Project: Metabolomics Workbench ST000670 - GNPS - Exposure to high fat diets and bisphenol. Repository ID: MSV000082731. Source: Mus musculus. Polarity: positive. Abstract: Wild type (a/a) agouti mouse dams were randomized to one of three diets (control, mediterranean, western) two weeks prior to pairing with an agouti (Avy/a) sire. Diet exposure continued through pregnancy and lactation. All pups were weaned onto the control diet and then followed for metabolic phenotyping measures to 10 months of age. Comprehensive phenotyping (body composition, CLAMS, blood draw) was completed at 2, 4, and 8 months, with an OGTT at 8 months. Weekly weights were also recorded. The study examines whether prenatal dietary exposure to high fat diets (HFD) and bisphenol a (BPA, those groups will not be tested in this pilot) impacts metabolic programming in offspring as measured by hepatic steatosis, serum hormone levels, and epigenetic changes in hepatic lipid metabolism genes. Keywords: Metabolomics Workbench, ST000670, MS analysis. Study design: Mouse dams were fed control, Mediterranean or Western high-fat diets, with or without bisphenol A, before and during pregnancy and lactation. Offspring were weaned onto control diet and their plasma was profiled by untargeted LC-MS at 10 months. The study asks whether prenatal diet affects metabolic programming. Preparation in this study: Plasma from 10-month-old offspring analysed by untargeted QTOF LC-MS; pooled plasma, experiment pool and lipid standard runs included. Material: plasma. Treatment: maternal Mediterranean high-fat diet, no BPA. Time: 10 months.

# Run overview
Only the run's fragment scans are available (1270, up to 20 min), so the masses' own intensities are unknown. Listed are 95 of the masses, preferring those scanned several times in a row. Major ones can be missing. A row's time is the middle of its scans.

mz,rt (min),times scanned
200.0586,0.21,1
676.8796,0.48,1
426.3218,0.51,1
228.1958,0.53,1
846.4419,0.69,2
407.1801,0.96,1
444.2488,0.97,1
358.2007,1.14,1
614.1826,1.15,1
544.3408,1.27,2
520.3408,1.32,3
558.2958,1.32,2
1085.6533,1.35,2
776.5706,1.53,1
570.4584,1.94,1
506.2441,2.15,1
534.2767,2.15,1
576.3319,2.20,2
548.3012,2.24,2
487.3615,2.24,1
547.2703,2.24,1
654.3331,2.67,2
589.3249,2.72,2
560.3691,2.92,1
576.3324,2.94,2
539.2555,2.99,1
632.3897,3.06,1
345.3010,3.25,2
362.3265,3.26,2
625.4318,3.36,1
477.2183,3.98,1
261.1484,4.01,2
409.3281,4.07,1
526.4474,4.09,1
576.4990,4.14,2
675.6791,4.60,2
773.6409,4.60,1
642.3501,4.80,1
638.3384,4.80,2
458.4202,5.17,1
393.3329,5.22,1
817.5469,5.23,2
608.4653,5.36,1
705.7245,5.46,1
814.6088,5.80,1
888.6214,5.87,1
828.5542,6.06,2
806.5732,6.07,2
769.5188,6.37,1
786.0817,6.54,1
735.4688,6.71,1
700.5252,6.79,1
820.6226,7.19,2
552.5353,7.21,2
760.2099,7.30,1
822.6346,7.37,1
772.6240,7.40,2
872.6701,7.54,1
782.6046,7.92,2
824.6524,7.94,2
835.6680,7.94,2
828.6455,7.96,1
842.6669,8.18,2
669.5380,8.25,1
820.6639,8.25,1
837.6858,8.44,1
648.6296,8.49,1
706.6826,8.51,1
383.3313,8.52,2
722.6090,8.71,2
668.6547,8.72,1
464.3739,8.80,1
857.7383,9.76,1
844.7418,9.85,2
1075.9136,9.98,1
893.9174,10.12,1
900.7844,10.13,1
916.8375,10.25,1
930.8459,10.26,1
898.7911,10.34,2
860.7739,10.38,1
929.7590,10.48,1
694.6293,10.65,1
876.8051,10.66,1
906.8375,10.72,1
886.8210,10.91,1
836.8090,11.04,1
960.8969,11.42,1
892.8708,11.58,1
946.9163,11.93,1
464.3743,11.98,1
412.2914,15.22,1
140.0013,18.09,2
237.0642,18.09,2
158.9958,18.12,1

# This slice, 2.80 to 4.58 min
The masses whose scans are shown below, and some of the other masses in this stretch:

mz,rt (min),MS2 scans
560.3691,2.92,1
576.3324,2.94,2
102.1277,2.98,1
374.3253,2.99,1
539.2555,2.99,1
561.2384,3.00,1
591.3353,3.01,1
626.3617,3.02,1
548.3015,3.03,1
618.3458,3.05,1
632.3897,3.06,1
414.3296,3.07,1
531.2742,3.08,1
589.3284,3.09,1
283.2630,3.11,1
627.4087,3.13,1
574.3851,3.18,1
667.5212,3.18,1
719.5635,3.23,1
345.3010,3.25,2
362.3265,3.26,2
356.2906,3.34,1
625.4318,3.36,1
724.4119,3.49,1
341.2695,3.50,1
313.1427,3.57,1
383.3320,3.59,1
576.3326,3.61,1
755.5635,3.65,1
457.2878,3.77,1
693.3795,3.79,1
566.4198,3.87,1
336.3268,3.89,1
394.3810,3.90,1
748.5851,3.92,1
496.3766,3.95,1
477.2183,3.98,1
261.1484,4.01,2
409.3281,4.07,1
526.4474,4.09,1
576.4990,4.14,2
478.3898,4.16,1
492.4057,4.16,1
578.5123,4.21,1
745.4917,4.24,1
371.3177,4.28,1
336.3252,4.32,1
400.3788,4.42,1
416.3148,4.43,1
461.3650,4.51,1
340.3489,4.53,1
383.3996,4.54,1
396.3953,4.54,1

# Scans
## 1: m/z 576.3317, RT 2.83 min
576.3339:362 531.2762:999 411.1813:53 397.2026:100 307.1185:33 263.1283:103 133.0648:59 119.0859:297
Losses from the precursor: C2H7N to 531.2762. Fragments with one fitting formula: 119.0859 C9H11+. Candidate ion formulas, none certain: C28H51NO9P+ 0.26; C35H46NO6+ 0.13.

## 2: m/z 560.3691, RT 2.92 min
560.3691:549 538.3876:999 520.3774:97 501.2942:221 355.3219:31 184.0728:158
Ion formula C27H56NNaO7P+; adduct and structure open. Much of the strong signal is not assigned to this ion.

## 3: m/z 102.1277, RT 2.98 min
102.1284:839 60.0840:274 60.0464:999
Best ion formula, uncertain: C6H16N+. Much of the strong signal is not assigned to this ion.

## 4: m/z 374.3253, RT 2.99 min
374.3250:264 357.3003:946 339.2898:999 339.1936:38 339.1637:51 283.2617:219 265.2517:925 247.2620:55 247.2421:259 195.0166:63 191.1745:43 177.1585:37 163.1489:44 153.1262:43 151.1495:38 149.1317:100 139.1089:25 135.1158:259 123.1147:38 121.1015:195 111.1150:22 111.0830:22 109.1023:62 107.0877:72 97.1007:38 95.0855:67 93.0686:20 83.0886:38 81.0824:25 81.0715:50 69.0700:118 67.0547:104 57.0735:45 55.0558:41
Likely the lipid MG 18:1 (C21H40O4, [M+NH4]+). (p = 0.90).
Fragment ions: 374.3250: C21H44NO4+ (precursor); 357.3003: C21H41O4+ (NH3 lost); 339.2898: C21H39O3+ (H2O + NH3 lost); 283.2617: C18H35O2+ (C3H9NO2 lost); 265.2517: C18H33O+; 247.2421: C18H31+; 163.1489: C12H19+; 149.1317: C11H17+; 135.1158: C10H15+; 121.1015: C9H13+; 109.1023: C8H13+; 95.0855: C7H11+; 69.0700: C5H9+; 67.0547: C5H7+

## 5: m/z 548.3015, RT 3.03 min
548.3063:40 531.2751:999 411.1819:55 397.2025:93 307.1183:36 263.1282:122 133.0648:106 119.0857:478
C33H42NO6+; most likely C33H38O6 as [M+NH4]+. No structure assigned. (p = 0.90).
Fragment ions: 548.3063: C33H42NO6+ (precursor); 531.2751: C33H39O6+ (NH3 lost); 411.1819: C24H27O6+; 397.2025: C24H29O5+; 263.1282: C15H19O4+; 133.0648: C9H9O+; 119.0857: C9H11+

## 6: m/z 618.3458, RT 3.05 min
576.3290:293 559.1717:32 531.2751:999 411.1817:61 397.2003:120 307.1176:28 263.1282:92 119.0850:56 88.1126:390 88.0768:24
Fragments with one fitting formula: 88.1126 C5H14N+. Candidate ion formulas, none certain: C37H48NO7+ 0.11.

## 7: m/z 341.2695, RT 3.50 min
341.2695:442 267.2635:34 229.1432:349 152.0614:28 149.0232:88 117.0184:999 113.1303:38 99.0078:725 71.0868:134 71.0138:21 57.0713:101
Ion formula C20H37O4+; adduct and structure open. (p = 1.00). Likely class: Fatty Acyls.
Fragment ions: 341.2695: C20H37O4+ (precursor); 229.1432: C12H21O4+; 117.0184: C4H5O4+; 99.0078: C4H3O3+; 71.0868: C5H11+

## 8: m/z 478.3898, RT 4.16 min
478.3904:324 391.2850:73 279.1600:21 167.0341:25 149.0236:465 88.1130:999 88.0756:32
Best ion formula, uncertain: C29H52NO4+. (p = 0.83).
Fragment ions: 478.3904: C29H52NO4+ (precursor); 391.2850: C24H39O4+ (C5H13N lost); 149.0236: C8H5O3+; 88.1130: C5H14N+

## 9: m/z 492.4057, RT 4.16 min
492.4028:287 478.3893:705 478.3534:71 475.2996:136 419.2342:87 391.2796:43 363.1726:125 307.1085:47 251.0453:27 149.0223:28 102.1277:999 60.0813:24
Best ion formula, uncertain: C30H54NO4+. (p = 0.50).
Fragment ions: 492.4028: C30H54NO4+ (precursor); 478.3893: C29H52NO4+ (CH2 lost); 102.1277: C6H16N+

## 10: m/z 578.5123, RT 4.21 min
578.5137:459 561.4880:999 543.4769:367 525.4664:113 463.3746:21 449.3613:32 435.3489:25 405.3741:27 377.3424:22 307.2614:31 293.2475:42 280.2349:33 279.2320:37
C36H68NO4+; most likely C36H64O4 as [M+NH4]+. No structure assigned. (p = 0.87). Likely class: Fatty Acyls.
Fragment ions: 578.5137: C36H68NO4+ (precursor); 561.4880: C36H65O4+ (NH3 lost); 543.4769: C36H63O3+ (H2O + NH3 lost); 525.4664: C36H61O2+ (2 H2O + NH3 lost); 293.2475: C19H33O2+

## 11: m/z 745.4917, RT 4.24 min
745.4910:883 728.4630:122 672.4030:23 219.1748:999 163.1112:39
Tentatively CC(C)(C)c1cc(Cn2c(=O)n(Cc3cc(C(C)(C)C)c(O)c(C(C)(C)C)c3)c(=O)n(Cc3cc(C(C)(C)C)c(O)c(C(C)(C)C)c3)c2=O)ccc1O (C44H61N3O6, [M+NH4]+). (p = 0.67). Likely class: Benzene and substituted derivatives.
Chance of each structure for C44H61N3O6 [M+NH4]+: CC(C)(C)c1cc(Cn2c(=O)n(Cc3cc(C(C)(C)C)c(O)c(C(C)(C)C)c3)c(=O)n(Cc3cc(C(C)(C)C)c(O)c(C(C)(C)C)c3)c2=O)ccc1O 0.67; other 0.33
Fragment ions: 745.4910: C44H65N4O6+ (precursor); 728.4630: C44H62N3O6+ (NH3 lost); 219.1748: C15H23O+

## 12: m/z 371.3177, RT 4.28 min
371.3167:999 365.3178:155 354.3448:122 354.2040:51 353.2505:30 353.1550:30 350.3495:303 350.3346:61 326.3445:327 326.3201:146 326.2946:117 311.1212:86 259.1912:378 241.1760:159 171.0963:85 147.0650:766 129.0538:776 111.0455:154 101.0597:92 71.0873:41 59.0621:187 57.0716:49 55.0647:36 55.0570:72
C22H43O4+; most likely C22H42O4 as [M+H]+. No structure assigned. (p = 0.89). Likely class: Fatty Acyls. A better scan would help confirm this.
Fragment ions: 371.3167: C22H43O4+ (precursor); 259.1912: C14H27O4+; 147.0650: C6H11O4+; 129.0538: C6H9O3+; 101.0597: C5H9O2+

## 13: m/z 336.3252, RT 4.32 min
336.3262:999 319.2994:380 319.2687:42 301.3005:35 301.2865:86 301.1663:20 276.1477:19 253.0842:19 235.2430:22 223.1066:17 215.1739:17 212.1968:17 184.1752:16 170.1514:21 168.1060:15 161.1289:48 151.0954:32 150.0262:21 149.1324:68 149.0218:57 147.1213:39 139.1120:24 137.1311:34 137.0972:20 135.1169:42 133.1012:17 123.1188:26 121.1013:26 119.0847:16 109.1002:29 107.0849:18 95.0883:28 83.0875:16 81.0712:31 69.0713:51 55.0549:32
Best ion formula, uncertain: C22H42NO+. This spectrum alone may not be enough to confirm it. (p = 0.64).
Fragment ions: 336.3262: C22H42NO+ (precursor); 319.2994: C22H39O+ (NH3 lost); 235.2430: C17H31+; 149.1324: C11H17+; 139.1120: C9H15O+; 137.0972: C9H13O+; 135.1169: C10H15+; 133.1012: C10H13+; 121.1013: C9H13+; 119.0847: C9H11+; 109.1002: C8H13+; 107.0849: C8H11+; 81.0712: C6H9+; 55.0549: C4H7+

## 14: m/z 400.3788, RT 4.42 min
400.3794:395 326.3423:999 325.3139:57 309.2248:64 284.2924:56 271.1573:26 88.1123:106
Best ion formula, uncertain: C24H50NO3+. (p = 0.83).
Fragment ions: 400.3794: C24H50NO3+ (precursor); 326.3423: C21H44NO+ (C3H6O2 lost); 88.1123: C5H14N+

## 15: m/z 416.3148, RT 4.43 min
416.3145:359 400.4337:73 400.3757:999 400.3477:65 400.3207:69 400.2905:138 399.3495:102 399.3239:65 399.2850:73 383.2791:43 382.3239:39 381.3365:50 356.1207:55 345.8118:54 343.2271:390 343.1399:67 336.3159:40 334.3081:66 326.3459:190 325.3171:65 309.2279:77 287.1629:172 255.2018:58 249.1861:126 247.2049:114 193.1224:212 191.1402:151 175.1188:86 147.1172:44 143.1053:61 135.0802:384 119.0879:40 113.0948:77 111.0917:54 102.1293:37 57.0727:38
Best ion formula, uncertain: C26H42NO3+. A better scan would help confirm this.

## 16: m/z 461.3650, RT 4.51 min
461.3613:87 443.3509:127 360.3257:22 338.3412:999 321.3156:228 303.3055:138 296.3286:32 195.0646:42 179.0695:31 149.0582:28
Best ion formula, uncertain: C29H49O4+. A better scan would help confirm this.

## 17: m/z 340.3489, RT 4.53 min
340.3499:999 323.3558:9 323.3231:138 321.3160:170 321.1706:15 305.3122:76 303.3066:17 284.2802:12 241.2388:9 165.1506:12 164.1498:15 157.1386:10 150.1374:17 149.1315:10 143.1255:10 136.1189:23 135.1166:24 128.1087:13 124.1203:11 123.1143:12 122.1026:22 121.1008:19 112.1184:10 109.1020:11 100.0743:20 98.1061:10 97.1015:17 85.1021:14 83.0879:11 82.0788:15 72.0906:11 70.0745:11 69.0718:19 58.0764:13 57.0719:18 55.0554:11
Losses from the precursor: NH3 to 323.3231, H2O + NH3 to 305.3122. Fragments with one fitting formula: 135.1166 C10H15+, 109.1020 C8H13+, 97.1015 C7H13+, 85.1021 C6H13+, 55.0554 C4H7+.

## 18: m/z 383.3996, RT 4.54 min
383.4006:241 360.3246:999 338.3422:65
Best ion formula, uncertain: C24H51N2O+. A better scan would help confirm this. Much of the strong signal is not assigned to this ion.

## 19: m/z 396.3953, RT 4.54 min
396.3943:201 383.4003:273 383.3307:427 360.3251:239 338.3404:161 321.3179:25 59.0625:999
Best ion formula, uncertain: C24H50N3O+. This ion alone may not settle the call. Much of the strong signal is not assigned to this ion.

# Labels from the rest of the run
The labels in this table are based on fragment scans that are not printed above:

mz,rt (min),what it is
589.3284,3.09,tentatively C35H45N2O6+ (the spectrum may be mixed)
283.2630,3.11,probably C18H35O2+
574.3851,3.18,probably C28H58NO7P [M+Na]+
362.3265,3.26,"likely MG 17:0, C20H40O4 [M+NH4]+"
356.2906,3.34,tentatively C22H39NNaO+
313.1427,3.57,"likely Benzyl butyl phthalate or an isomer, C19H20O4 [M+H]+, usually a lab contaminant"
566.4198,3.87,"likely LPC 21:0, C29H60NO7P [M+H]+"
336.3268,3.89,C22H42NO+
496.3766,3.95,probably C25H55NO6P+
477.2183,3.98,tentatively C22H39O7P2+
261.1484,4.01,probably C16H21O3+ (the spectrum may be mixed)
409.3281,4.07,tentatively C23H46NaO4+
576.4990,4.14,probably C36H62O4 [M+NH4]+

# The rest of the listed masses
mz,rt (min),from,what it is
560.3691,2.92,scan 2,probably C27H56NNaO7P+ (the spectrum may be mixed)
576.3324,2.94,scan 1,unlabelled
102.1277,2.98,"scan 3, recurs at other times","tentatively C6H16N+ (the spectrum may be mixed) (perhaps background, or a peak's tail)"
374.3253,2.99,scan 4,"likely MG 18:1, C21H40O4 [M+NH4]+"
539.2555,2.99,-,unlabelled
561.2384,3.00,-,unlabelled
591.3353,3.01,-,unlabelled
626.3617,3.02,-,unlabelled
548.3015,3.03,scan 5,probably C33H38O6 [M+NH4]+
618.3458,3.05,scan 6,unlabelled
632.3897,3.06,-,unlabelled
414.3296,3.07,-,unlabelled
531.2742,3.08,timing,probably [M+H]+ of the molecule that gives 548.3015 (C33H38O6)
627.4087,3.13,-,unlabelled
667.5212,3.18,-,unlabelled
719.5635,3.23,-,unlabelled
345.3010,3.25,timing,probably [M+H]+ of the molecule that gives 362.3265 (likely MG 17:0)
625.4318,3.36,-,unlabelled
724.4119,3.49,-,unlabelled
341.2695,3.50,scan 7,C20H37O4+
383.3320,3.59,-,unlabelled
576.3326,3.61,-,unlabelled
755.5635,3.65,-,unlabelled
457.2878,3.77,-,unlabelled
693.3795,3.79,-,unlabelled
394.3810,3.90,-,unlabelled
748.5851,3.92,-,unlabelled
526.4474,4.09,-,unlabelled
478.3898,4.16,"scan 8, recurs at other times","tentatively C29H52NO4+ (perhaps background, or a peak's tail)"
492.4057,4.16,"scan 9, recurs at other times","tentatively C30H54NO4+ (perhaps background, or a peak's tail)"
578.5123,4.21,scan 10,probably C36H64O4 [M+NH4]+
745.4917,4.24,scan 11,"tentatively CC(C)(C)c1cc(Cn2c(=O)n(Cc3cc(C(C)(C)C)c(O)c(C(C)(C)C)c3)c(=O)n(Cc3cc(C(C)(C)C)c(O)c(C(C)(C)C)c3)c2=O)ccc1O, C44H61N3O6 [M+NH4]+, usually a lab contaminant"
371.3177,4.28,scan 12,probably C22H42O4 [M+H]+
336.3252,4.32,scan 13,tentatively C22H42NO+
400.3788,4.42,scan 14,tentatively C24H50NO3+
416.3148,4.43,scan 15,tentatively C26H42NO3+
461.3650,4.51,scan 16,tentatively C29H49O4+
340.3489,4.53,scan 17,unlabelled
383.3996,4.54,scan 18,tentatively C24H51N2O+ (the spectrum may be mixed)
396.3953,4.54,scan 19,tentatively C24H50N3O+ (the spectrum may be mixed)

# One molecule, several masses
- At 3.03 min, 2 masses probably come from one molecule, C33H38O6: 548.3015 [M+NH4]+ and 531.2742 [M+H]+.
- At 3.26 min, 2 masses probably come from one molecule, likely MG 17:0 (C20H40O4): 362.3265 [M+NH4]+ and 345.3010 [M+H]+.